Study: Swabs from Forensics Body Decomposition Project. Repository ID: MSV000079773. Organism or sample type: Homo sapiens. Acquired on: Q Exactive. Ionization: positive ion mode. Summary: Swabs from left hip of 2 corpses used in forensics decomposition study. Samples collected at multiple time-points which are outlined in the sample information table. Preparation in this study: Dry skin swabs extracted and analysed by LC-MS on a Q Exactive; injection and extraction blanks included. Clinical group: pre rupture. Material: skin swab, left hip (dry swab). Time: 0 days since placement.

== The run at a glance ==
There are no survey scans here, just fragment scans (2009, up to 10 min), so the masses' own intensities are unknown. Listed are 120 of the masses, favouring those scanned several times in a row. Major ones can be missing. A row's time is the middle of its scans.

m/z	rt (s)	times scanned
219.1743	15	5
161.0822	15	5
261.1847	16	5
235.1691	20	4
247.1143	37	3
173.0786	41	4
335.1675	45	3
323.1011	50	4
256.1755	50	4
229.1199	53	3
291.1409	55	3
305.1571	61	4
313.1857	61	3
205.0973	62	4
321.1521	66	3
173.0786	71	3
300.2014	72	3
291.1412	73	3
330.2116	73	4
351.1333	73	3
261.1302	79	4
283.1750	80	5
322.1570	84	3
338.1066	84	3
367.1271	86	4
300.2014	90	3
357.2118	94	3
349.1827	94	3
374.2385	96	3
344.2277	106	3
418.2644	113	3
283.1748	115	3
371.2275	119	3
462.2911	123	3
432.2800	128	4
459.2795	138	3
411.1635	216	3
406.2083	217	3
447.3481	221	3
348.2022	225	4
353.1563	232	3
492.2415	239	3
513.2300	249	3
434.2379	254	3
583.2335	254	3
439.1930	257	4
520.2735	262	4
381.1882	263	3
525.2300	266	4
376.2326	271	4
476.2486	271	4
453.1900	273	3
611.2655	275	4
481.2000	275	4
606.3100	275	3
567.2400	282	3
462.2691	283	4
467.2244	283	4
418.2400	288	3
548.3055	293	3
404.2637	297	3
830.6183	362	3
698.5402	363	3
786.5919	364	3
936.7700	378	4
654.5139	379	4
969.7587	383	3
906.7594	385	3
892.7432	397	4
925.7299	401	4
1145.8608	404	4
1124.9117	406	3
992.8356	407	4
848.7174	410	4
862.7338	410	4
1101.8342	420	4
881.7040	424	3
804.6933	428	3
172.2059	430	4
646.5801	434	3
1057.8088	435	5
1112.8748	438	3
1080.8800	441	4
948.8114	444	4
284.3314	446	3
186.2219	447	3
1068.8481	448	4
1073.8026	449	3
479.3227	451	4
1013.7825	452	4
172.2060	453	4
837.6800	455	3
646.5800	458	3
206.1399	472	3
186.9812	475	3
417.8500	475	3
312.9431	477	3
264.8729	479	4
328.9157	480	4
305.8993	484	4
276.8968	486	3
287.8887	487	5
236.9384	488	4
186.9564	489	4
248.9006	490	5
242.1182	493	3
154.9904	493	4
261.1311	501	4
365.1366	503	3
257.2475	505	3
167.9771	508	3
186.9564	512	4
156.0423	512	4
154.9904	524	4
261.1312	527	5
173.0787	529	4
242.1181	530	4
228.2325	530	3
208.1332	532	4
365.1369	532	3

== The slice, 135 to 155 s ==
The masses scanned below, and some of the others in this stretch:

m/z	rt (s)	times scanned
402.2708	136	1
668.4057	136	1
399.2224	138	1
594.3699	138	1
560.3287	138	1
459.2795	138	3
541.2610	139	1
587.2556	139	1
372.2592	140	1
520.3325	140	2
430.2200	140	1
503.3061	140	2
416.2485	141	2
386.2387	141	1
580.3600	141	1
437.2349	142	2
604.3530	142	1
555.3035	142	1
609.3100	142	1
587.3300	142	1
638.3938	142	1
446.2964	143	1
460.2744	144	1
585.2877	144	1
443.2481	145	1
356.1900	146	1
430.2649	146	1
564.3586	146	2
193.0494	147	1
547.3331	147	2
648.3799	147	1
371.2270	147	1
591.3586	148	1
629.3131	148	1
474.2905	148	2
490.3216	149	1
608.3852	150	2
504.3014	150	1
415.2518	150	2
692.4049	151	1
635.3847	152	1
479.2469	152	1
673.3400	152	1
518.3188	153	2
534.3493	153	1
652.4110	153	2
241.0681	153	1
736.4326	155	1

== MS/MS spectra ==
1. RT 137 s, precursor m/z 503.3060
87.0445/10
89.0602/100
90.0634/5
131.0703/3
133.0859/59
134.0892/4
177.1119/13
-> Putatively undecaethylene glycol (C22H46O12, [M+H]+): OCCOCCOCCOCCOCCOCCOCCOCCOCCOCCOCCO.
Annotated peaks: 87.0445 C4H7O2+; 89.0602 C4H9O2+; 131.0703 C6H11O3+

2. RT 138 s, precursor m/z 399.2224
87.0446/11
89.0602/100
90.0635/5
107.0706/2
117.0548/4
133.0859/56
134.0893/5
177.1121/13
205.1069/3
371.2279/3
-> Ion C17H35O10+, likely [M+H]+ of C17H34O10; structure open.
Annotated peaks: 87.0446 C4H7O2+; 89.0602 C4H9O2+; 117.0548 C5H9O3+
Chance of each structure for C17H34O10 [M+H]+: O=COCCOCCOCCOCCOCCOCCOCCOCCO (in silico) 0.18; O=C(O)CCOCCOCCOCCOCCOCCOCCOCCO 0.09; other 0.73

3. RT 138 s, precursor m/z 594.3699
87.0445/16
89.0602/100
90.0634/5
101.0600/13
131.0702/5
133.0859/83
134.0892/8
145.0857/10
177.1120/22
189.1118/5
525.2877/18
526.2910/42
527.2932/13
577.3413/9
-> Ion C25H56NO14+, likely [M+NH4]+ of C25H52O14; structure open. Class: Glycerolipids.
Annotated peaks: 87.0445 C4H7O2+; 89.0602 C4H9O2+; 101.0600 C5H9O2+; 131.0702 C6H11O3+; 145.0857 C7H13O3+; 189.1118 C9H17O4+; 577.3413 C25H53O14+
Chance of each structure for C25H52O14 [M+NH4]+: OCCOCCOCCOCCOCCOCCOCC(O)COCCOCCOCCOCCOCCO (in silico) 0.08; COC(O)COCCOCCOCCOCCOCCOCCOCCOCCOCCOCCOCCO 0.07; OCCOCCOCCOCCOCCOCCOCCOCCOCCOCCOCCOCC(O)CO (in silico) 0.04; other 0.81

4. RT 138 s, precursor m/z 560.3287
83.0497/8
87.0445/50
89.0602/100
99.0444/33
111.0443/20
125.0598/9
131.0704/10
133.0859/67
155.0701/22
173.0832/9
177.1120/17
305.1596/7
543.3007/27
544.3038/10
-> Ion C24H50NO13+, likely [M+NH4]+ of C24H46O13; structure open.
Annotated peaks: 83.0497 C5H7O+; 87.0445 C4H7O2+; 89.0602 C4H9O2+; 99.0444 C5H7O2+; 111.0443 C6H7O2+; 125.0598 C7H9O2+; 131.0704 C6H11O3+; 155.0701 C8H11O3+; 305.1596 C14H25O7+; 543.3007 C24H47O13+

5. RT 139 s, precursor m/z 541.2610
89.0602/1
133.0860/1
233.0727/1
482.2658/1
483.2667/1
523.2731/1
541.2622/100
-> Appears at about the same time as scan 1, and the two masses fit one molecule, C22H46O12, as [M+H]+ there and [M+K]+ here. The ion is then C22H46KO12+.

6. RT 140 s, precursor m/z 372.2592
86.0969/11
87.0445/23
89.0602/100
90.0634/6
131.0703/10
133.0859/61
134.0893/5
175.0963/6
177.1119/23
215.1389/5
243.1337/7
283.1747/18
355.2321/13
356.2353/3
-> Ion C16H38NO8+, likely [M+NH4]+ of C16H34O8; structure open. Class: Organooxygen compounds.
Annotated peaks: 87.0445 C4H7O2+; 89.0602 C4H9O2+; 131.0703 C6H11O3+; 175.0963 C8H15O4+; 283.1747 C12H27O7+; 355.2321 C16H35O8+

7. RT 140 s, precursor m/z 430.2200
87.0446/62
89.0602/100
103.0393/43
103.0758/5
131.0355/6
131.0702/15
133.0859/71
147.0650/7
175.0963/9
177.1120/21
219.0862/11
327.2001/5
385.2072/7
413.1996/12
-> Low-mass fragments fit 103.0758 C5H11O2+, 103.0393 C4H7O3+, 89.0602 C4H9O2+, 87.0446 C4H7O2+. Candidate ion formulas, none certain: C24H32NO6+, score 0.08. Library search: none.

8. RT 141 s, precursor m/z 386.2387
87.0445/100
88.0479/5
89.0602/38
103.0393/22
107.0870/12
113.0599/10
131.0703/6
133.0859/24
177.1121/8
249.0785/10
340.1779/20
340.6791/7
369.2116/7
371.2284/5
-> Ion C16H36NO9+, likely [M+NH4]+ of C16H32O9; structure open. A better scan would help confirm this.
Annotated peaks: 87.0445 C4H7O2+; 89.0602 C4H9O2+; 103.0393 C4H7O3+; 113.0599 C6H9O2+; 131.0703 C6H11O3+; 369.2116 C16H33O9+

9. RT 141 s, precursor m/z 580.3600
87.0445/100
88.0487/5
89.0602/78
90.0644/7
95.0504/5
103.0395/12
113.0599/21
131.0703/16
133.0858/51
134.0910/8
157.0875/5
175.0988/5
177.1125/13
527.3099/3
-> Low-mass fragments fit 113.0599 C6H9O2+, 103.0395 C4H7O3+, 89.0602 C4H9O2+, 87.0445 C4H7O2+. Formula: undetermined. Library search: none.

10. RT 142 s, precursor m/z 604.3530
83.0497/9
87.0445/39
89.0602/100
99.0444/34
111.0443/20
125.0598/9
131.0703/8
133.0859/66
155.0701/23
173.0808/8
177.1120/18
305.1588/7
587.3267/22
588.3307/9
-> Ion C26H54NO14+, likely [M+NH4]+ of C26H50O14; structure open.
Annotated peaks: 83.0497 C5H7O+; 87.0445 C4H7O2+; 89.0602 C4H9O2+; 99.0444 C5H7O2+; 111.0443 C6H7O2+; 125.0598 C7H9O2+; 131.0703 C6H11O3+; 155.0701 C8H11O3+; 173.0808 C8H13O4+; 305.1588 C14H25O7+; 587.3267 C26H51O14+

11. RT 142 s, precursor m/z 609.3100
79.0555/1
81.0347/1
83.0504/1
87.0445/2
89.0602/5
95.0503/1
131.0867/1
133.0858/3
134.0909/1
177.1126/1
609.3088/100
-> Appears at about the same time as scan 10, and the two masses fit one molecule, C26H50O14, as [M+NH4]+ there and [M+Na]+ here. That would make the ion C26H50NaO14+.
Annotated peaks: 87.0445 C4H7O2+; 89.0602 C4H9O2+; 131.0867 C10H11+; 609.3088 C26H50NaO14+ precursor

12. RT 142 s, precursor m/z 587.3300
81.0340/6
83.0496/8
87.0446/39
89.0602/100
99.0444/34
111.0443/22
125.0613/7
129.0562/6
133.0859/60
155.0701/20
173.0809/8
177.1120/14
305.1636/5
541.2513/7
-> Ion C26H51O14+, likely [M+H]+ of C26H50O14; structure open.
Annotated peaks: 81.0340 C5H5O+; 83.0496 C5H7O+; 87.0446 C4H7O2+; 89.0602 C4H9O2+; 99.0444 C5H7O2+; 111.0443 C6H7O2+; 155.0701 C8H11O3+; 173.0809 C8H13O4+
Chance of each structure for C26H50O14 [M+H]+: OCCOCCOCCOCCOCCOC1COC2C(OCCOCCOCCOCCOCCO)COC12 (in silico) 0.09; O=C(CCCCC(=O)OCCOCCOCCOCCOCCO)OCCOCCOCCOCCOCCO (in silico) 0.04; other 0.87

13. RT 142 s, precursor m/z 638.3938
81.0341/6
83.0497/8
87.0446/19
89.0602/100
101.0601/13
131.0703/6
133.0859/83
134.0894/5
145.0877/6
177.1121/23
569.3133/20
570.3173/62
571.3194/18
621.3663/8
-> Ion C27H60NO15+, likely [M+NH4]+ of C27H56O15; structure open.
Annotated peaks: 81.0341 C5H5O+; 83.0497 C5H7O+; 87.0446 C4H7O2+; 89.0602 C4H9O2+; 101.0601 C5H9O2+; 131.0703 C6H11O3+
Chance of each structure for C27H56O15 [M+NH4]+: OCCOCCOCCOCCOCCOCCOCC(O)COCCOCCOCCOCCOCCOCCO (in silico) 0.12; COC(O)COCCOCCOCCOCCOCCOCCOCCOCCOCCOCCOCCOCCO 0.05; OCCOCCOCCOCCOCCOCCOCCOCCOCCOCCOCCOCCOCC(O)CO (in silico) 0.03; other 0.80

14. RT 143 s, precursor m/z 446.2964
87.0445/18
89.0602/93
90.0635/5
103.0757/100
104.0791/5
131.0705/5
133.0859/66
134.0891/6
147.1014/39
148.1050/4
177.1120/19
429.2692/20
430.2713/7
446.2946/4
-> [M+NH4]+ of C19H40O10, probably nonaethylene glycol monomethyl ether, COCCOCCOCCOCCOCCOCCOCCOCCOCCO. Class: Organooxygen compounds.
Annotated peaks: 87.0445 C4H7O2+; 89.0602 C4H9O2+; 103.0757 C5H11O2+; 131.0705 C6H11O3+; 147.1014 C7H15O3+; 429.2692 C19H41O10+; 446.2946 C19H44NO10+ precursor
Chance of each structure for C19H40O10 [M+NH4]+: nonaethylene glycol monomethyl ether, COCCOCCOCCOCCOCCOCCOCCOCCOCCO 0.73; other 0.27

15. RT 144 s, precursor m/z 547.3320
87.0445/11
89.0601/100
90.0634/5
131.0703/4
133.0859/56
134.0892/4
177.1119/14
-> [M+H]+ of C24H50O13, probably dodecaethylene glycol, OCCOCCOCCOCCOCCOCCOCCOCCOCCOCCOCCOCCO. Class: Organooxygen compounds.
Annotated peaks: 87.0445 C4H7O2+; 89.0601 C4H9O2+
Chance of each structure for C24H50O13 [M+H]+: dodecaethylene glycol, OCCOCCOCCOCCOCCOCCOCCOCCOCCOCCOCCOCCO 0.84; other 0.16

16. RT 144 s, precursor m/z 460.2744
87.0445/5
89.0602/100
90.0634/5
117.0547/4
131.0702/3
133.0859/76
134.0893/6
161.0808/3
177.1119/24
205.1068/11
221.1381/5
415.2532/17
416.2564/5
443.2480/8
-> Ion C19H42NO11+, likely [M+NH4]+ of C19H38O11; structure open. Class: Carboxylic acids and derivatives.
Annotated peaks: 87.0445 C4H7O2+; 89.0602 C4H9O2+; 205.1068 C9H17O5+; 221.1381 C10H21O5+; 415.2532 C18H39O10+; 443.2480 C19H39O11+
Chance of each structure for C19H38O11 [M+NH4]+: O=COCCOCCOCCOCCOCCOCCOCCOCCOCCO (in silico) 0.18; O=C(O)CCOCCOCCOCCOCCOCCOCCOCCOCCO 0.12; other 0.70

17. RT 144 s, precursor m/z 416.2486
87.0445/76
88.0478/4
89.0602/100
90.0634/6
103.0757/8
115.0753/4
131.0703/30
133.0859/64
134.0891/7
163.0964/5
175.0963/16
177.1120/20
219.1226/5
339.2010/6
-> Comes out with scan 2, and together they fit one molecule, C17H34O10, as [M+H]+ there and [M+NH4]+ here. The ion is then C17H38NO10+.
Annotated peaks: 87.0445 C4H7O2+; 89.0602 C4H9O2+; 103.0757 C5H11O2+; 131.0703 C6H11O3+; 163.0964 C7H15O4+; 175.0963 C8H15O4+; 219.1226 C10H19O5+; 339.2010 C15H31O8+
Chance of each structure for C17H34O10 [M+NH4]+: COC(=O)COCCOCCOCCOCCOCCOCCOCCO 0.23; O=C(O)CCOCCOCCOCCOCCOCCOCCOCCO 0.20; other 0.57

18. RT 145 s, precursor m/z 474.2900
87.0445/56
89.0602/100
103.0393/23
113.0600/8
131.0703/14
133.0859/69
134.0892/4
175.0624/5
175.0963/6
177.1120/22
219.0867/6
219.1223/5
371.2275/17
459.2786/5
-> Ion C20H44NO11+, likely [M+NH4]+ of C20H40O11; structure open.
Annotated peaks: 87.0445 C4H7O2+; 89.0602 C4H9O2+; 103.0393 C4H7O3+; 113.0600 C6H9O2+; 131.0703 C6H11O3+; 175.0963 C8H15O4+; 219.0867 C9H15O6+; 219.1223 C10H19O5+; 371.2275 C16H35O9+
Chance of each structure for C20H40O11 [M+NH4]+: O=C(O)CCCOCCOCCOCCOCCOCCOCCOCCOCCO (in silico) 0.07; COC(=O)CCOCCOCCOCCOCCOCCOCCOCCOCCO 0.06; other 0.87

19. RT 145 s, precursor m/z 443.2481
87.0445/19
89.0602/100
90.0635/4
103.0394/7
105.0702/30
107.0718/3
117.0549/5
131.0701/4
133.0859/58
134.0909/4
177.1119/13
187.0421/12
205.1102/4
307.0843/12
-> Elutes with scan 16, and the two masses fit one molecule, C19H38O11, as [M+NH4]+ there and [M+H]+ here. So this ion is probably C19H39O11+.
Annotated peaks: 87.0445 C4H7O2+; 89.0602 C4H9O2+; 103.0394 C4H7O3+; 105.0702 C8H9+; 117.0549 C5H9O3+
Chance of each structure for C19H38O11 [M+H]+: O=C(O)CCOCCOCCOCCOCCOCCOCCOCCOCCO 0.22; COC(=O)COCCOCCOCCOCCOCCOCCOCCOCCO 0.09; other 0.69

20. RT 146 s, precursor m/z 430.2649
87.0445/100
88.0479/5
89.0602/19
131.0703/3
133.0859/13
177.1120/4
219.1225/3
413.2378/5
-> Ion C18H40NO10+, likely [M+NH4]+ of C18H36O10; structure open.
Annotated peaks: 87.0445 C4H7O2+; 89.0602 C4H9O2+; 413.2378 C18H37O10+
Chance of each structure for C18H36O10 [M+NH4]+: CC(=O)OCCOCCOCCOCCOCCOCCOCCOCCO (in silico) 0.19; OCCOCCOCCOC=COCCOCCOCCOCCOCCO 0.04; other 0.77

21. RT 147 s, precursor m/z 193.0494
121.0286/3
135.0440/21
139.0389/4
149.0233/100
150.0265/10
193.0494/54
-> The ion is C10H9O4+.
Annotated peaks: 135.0440 C8H7O2+; 139.0389 C7H7O3+; 149.0233 C8H5O3+; 193.0494 C10H9O4+ precursor

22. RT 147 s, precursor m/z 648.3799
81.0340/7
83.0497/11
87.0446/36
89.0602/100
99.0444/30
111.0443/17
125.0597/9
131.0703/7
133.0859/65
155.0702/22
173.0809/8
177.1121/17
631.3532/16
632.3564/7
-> Ion C28H58NO15+, likely [M+NH4]+ of C28H54O15; structure open.
Annotated peaks: 81.0340 C5H5O+; 83.0497 C5H7O+; 87.0446 C4H7O2+; 89.0602 C4H9O2+; 99.0444 C5H7O2+; 111.0443 C6H7O2+; 125.0597 C7H9O2+; 131.0703 C6H11O3+; 155.0702 C8H11O3+; 173.0809 C8H13O4+; 631.3532 C28H55O15+
Chance of each structure for C28H54O15 [M+NH4]+: OCCOCCOCCOCCOCCOCCOC1COC2C(OCCOCCOCCOCCOCCO)COC12 (in silico) 0.14; other 0.86

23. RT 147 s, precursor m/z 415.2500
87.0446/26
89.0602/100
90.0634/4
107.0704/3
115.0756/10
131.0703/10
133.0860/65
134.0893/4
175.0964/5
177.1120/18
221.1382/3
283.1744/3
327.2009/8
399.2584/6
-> Low-mass fragments fit 115.0756 C6H11O2+, 89.0602 C4H9O2+, 87.0446 C4H7O2+. Candidate ion formulas, none certain: C22H39O5S+, score 0.45. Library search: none.

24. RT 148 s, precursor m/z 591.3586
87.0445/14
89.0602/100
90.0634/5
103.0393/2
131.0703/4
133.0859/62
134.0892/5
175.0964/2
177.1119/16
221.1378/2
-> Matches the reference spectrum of HO-PEG13-OH. Formula C26H54O14, ion [M+H]+, structure C(COCCOCCOCCOCCOCCOCCOCCOCCO)OCCOCCOCCOCCO.
Annotated peaks: 87.0445 C4H7O2+; 89.0602 C4H9O2+; 131.0703 C6H11O3+; 175.0964 C8H15O4+; 221.1378 C10H21O5+

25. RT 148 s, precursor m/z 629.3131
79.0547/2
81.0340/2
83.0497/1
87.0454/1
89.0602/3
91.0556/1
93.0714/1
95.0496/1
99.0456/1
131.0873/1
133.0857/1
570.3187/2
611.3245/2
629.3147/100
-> Appears at about the same time as scan 24, and the two masses fit one molecule, C26H54O14, as [M+H]+ there and [M+K]+ here. The ion is then C26H54KO14+.

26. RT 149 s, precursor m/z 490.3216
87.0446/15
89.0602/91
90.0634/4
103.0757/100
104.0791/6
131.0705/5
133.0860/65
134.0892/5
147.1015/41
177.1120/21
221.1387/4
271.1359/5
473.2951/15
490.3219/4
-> [M+NH4]+ of C21H44O11, probably COCCOCCOCCOCCOCCOCCOCCOCCOCCOCCO. Class: Organooxygen compounds.
Annotated peaks: 87.0446 C4H7O2+; 89.0602 C4H9O2+; 103.0757 C5H11O2+; 131.0705 C6H11O3+; 147.1015 C7H15O3+; 473.2951 C21H45O11+; 490.3219 C21H48NO11+ precursor
Chance of each structure for C21H44O11 [M+NH4]+: COCCOCCOCCOCCOCCOCCOCCOCCOCCOCCO 0.75; other 0.25

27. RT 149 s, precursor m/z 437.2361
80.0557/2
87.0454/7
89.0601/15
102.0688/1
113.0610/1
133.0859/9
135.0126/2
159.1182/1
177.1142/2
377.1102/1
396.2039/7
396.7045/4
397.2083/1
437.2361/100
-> [M+Na]+ of C18H38O10; a weak lead is Nonaethylene glycol, OCCOCCOCCOCCOCCOCCOCCOCCOCCO or something close to it.
Annotated peaks: 89.0601 C4H9O2+; 437.2361 C18H38NaO10+ precursor
Chance of each structure for C18H38O10 [M+Na]+: Nonaethylene glycol, OCCOCCOCCOCCOCCOCCOCCOCCOCCO 0.39; other 0.61

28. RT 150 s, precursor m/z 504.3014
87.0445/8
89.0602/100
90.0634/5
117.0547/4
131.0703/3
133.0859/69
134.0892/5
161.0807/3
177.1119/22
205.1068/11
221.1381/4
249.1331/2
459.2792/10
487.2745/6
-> Ion C21H46NO12+, likely [M+NH4]+ of C21H42O12; structure open.
Annotated peaks: 87.0445 C4H7O2+; 89.0602 C4H9O2+; 117.0547 C5H9O3+; 205.1068 C9H17O5+; 459.2792 C20H43O11+; 487.2745 C21H43O12+
Chance of each structure for C21H42O12 [M+NH4]+: O=C(O)CCOCCOCCOCCOCCOCCOCCOCCOCCOCCO 0.15; COC(=O)COCCOCCOCCOCCOCCOCCOCCOCCOCCO 0.07; other 0.78

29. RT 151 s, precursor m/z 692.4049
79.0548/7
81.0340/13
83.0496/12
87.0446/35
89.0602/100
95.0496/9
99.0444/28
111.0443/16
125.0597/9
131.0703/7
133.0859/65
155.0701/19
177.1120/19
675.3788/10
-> Ion C30H62NO16+, likely [M+NH4]+ of C30H58O16; structure open.
Annotated peaks: 79.0548 C6H7+; 81.0340 C5H5O+; 83.0496 C5H7O+; 87.0446 C4H7O2+; 89.0602 C4H9O2+; 95.0496 C6H7O+; 99.0444 C5H7O2+; 111.0443 C6H7O2+; 125.0597 C7H9O2+; 131.0703 C6H11O3+; 155.0701 C8H11O3+; 675.3788 C30H59O16+

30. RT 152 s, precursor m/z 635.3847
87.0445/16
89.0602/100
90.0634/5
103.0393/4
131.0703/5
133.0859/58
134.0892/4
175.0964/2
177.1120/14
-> [M+H]+ of C28H58O15, probably HO-PEG14-OH, OCCOCCOCCOCCOCCOCCOCCOCCOCCOCCOCCOCCOCCOCCO. Class: Organooxygen compounds.
Annotated peaks: 87.0445 C4H7O2+; 89.0602 C4H9O2+; 103.0393 C4H7O3+; 131.0703 C6H11O3+
Chance of each structure for C28H58O15 [M+H]+: HO-PEG14-OH, OCCOCCOCCOCCOCCOCCOCCOCCOCCOCCOCCOCCOCCOCCO 0.83; other 0.17

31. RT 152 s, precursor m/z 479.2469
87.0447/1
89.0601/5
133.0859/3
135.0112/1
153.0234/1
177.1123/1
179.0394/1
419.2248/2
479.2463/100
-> Elutes with scan 18, and the two masses fit one molecule, C20H40O11, as [M+NH4]+ there and [M+Na]+ here. The ion is then C20H40NaO11+.
Annotated peaks: 87.0447 C4H7O2+; 89.0601 C4H9O2+; 419.2248 C18H36NaO9+; 479.2463 C20H40NaO11+ precursor

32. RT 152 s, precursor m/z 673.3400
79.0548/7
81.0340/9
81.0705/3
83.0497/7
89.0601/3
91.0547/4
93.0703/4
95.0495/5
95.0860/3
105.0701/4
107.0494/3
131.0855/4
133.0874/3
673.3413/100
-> Comes out with scan 30, and together they fit one molecule, C28H58O15, as [M+H]+ there and [M+K]+ here. [M+K]+ of C28H58O15, probably HO-PEG14-OH, OCCOCCOCCOCCOCCOCCOCCOCCOCCOCCOCCOCCOCCOCCO. Another ion of the same compound would help confirm this.
Annotated peaks: 79.0548 C6H7+; 81.0340 C5H5O+; 81.0705 C6H9+; 83.0497 C5H7O+; 89.0601 C4H9O2+; 91.0547 C7H7+; 93.0703 C7H9+; 95.0495 C6H7O+; 95.0860 C7H11+; 105.0701 C8H9+; 107.0494 C7H7O+; 131.0855 C10H11+; 673.3413 C28H58KO15+ precursor

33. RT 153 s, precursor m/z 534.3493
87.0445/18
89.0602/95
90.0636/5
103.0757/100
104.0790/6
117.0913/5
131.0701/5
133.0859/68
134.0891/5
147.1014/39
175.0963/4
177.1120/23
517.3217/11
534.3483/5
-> [M+NH4]+ of C23H48O12, probably COCCOCCOCCOCCOCCOCCOCCOCCOCCOCCOCCO. Class: Organooxygen compounds.
Annotated peaks: 87.0445 C4H7O2+; 89.0602 C4H9O2+; 103.0757 C5H11O2+; 117.0913 C6H13O2+; 131.0701 C6H11O3+; 147.1014 C7H15O3+; 517.3217 C23H49O12+; 534.3483 C23H52NO12+ precursor
Chance of each structure for C23H48O12 [M+NH4]+: COCCOCCOCCOCCOCCOCCOCCOCCOCCOCCOCCO 0.77; other 0.23

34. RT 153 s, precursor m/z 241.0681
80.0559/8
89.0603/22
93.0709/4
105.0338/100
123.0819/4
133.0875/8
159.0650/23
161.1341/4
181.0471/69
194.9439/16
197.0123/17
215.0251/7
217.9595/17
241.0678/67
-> Tentatively triacetin, CC(=O)OCC(COC(C)=O)OC(C)=O (C9H14O6, [M+Na]+).
Annotated peaks: 89.0603 C4H9O2+; 93.0709 C7H9+; 105.0338 C7H5O+; 159.0650 C7H11O4+; 181.0471 C7H10NaO4+; 241.0678 C9H14NaO6+ precursor
Chance of each structure for C9H14O6 [M+Na]+: triacetin, CC(=O)OCC(COC(C)=O)OC(C)=O 0.67; 1,1-diacetyloxypropan-2-yl acetate, CC(=O)OC(C)C(OC(C)=O)OC(C)=O 0.05; other 0.28

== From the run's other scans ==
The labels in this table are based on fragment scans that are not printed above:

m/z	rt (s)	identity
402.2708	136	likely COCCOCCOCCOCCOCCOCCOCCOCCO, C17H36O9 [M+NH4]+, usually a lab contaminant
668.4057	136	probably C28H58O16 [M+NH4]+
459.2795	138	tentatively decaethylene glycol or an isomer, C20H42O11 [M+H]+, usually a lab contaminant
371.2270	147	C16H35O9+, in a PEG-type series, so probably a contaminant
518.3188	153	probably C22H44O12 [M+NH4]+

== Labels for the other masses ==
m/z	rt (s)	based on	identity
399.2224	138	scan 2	probably C17H34O10 [M+H]+
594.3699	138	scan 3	probably C25H52O14 [M+NH4]+, in a PEG-type series, so probably a contaminant
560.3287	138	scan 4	probably C24H46O13 [M+NH4]+, in a PEG-type series, so probably a contaminant
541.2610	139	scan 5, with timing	probably [M+K]+ of the molecule that gives 503.3061 (putatively undecaethylene glycol), usually a lab contaminant
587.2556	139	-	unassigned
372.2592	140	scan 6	probably C16H34O8 [M+NH4]+
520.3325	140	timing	probably [M+NH4]+ of the molecule that gives 503.3061 (putatively undecaethylene glycol), usually a lab contaminant
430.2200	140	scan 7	unassigned
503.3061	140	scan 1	putatively undecaethylene glycol, C22H46O12 [M+H]+, usually a lab contaminant
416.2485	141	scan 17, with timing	probably [M+NH4]+ of the molecule that gives 399.2224 (C17H34O10)
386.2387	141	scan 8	probably C16H32O9 [M+NH4]+
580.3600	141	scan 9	unassigned
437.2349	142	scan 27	tentatively Nonaethylene glycol or an isomer, C18H38O10 [M+Na]+, usually a lab contaminant
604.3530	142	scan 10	probably C26H50O14 [M+NH4]+, in a PEG-type series, so probably a contaminant
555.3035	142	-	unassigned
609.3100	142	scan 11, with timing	probably [M+Na]+ of the molecule that gives 587.3300 (C26H50O14)
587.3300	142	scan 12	probably C26H50O14 [M+H]+
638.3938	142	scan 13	probably C27H56O15 [M+NH4]+, in a PEG-type series, so probably a contaminant
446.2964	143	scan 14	likely nonaethylene glycol monomethyl ether, C19H40O10 [M+NH4]+, usually a lab contaminant
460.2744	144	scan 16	probably C19H38O11 [M+NH4]+, in a PEG-type series, so probably a contaminant
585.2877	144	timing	probably [M+K]+ of the molecule that gives 547.3331 (likely dodecaethylene glycol), usually a lab contaminant
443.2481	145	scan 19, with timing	probably [M+H]+ of the molecule that gives 460.2744 (C19H38O11), in a PEG-type series, so probably a contaminant
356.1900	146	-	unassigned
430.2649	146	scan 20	probably C18H36O10 [M+NH4]+
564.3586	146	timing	probably [M+NH4]+ of the molecule that gives 547.3331 (likely dodecaethylene glycol), usually a lab contaminant
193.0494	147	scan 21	C10H9O4+
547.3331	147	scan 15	likely dodecaethylene glycol, C24H50O13 [M+H]+, usually a lab contaminant
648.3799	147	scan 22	probably C28H54O15 [M+NH4]+, in a PEG-type series, so probably a contaminant
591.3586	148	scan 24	putatively HO-PEG13-OH, C26H54O14 [M+H]+, usually a lab contaminant
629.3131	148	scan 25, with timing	probably [M+K]+ of the molecule that gives 591.3586 (putatively HO-PEG13-OH), usually a lab contaminant
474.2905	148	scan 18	probably C20H40O11 [M+NH4]+
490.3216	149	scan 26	likely COCCOCCOCCOCCOCCOCCOCCOCCOCCOCCO, C21H44O11 [M+NH4]+, usually a lab contaminant
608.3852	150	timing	probably [M+NH4]+ of the molecule that gives 591.3586 (putatively HO-PEG13-OH), usually a lab contaminant
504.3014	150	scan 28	probably C21H42O12 [M+NH4]+, in a PEG-type series, so probably a contaminant
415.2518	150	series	likely a PEG-type polymer or detergent, in a series with steps of C2H4O
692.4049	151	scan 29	probably C30H58O16 [M+NH4]+, in a PEG-type series, so probably a contaminant
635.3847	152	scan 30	likely HO-PEG14-OH, C28H58O15 [M+H]+, usually a lab contaminant
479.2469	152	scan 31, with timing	probably [M+Na]+ of the molecule that gives 474.2905 (C20H40O11)
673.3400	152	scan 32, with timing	probably [M+K]+ of the molecule that gives 635.3847 (likely HO-PEG14-OH), usually a lab contaminant
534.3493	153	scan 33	likely COCCOCCOCCOCCOCCOCCOCCOCCOCCOCCOCCO, C23H48O12 [M+NH4]+, usually a lab contaminant
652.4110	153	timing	probably [M+NH4]+ of the molecule that gives 635.3847 (likely HO-PEG14-OH), usually a lab contaminant
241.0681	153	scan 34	tentatively triacetin, C9H14O6 [M+Na]+
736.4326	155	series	likely a PEG-type polymer or detergent, in a series with steps of C2H4O

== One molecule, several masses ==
- At 138 s, 2 masses probably come from one molecule, C17H34O10: 399.2224 [M+H]+ and 416.2485 [M+NH4]+.
- At 140 s, 3 masses probably come from one molecule, putatively undecaethylene glycol (C22H46O12), usually a lab contaminant: 503.3061 [M+H]+, 520.3325 [M+NH4]+ and 541.2610 [M+K]+.
- At 142 s, 2 masses probably come from one molecule, C26H50O14: 587.3300 [M+H]+ and 609.3100 [M+Na]+.
- At 144 s, 2 masses probably come from one molecule, C19H38O11, in a PEG-type series, so probably a contaminant: 460.2744 [M+NH4]+ and 443.2481 [M+H]+.
- At 147 s, 3 masses probably come from one molecule, likely dodecaethylene glycol (C24H50O13), usually a lab contaminant: 547.3331 [M+H]+, 564.3586 [M+NH4]+ and 585.2877 [M+K]+.
- At 148 s, 3 masses probably come from one molecule, putatively HO-PEG13-OH (C26H54O14), usually a lab contaminant: 591.3586 [M+H]+, 608.3852 [M+NH4]+ and 629.3131 [M+K]+.
- At 148 s, 2 masses probably come from one molecule, C20H40O11: 474.2905 [M+NH4]+ and 479.2469 [M+Na]+.
- At 152 s, 3 masses probably come from one molecule, likely HO-PEG14-OH (C28H58O15), usually a lab contaminant: 635.3847 [M+H]+, 652.4110 [M+NH4]+ and 673.3400 [M+K]+.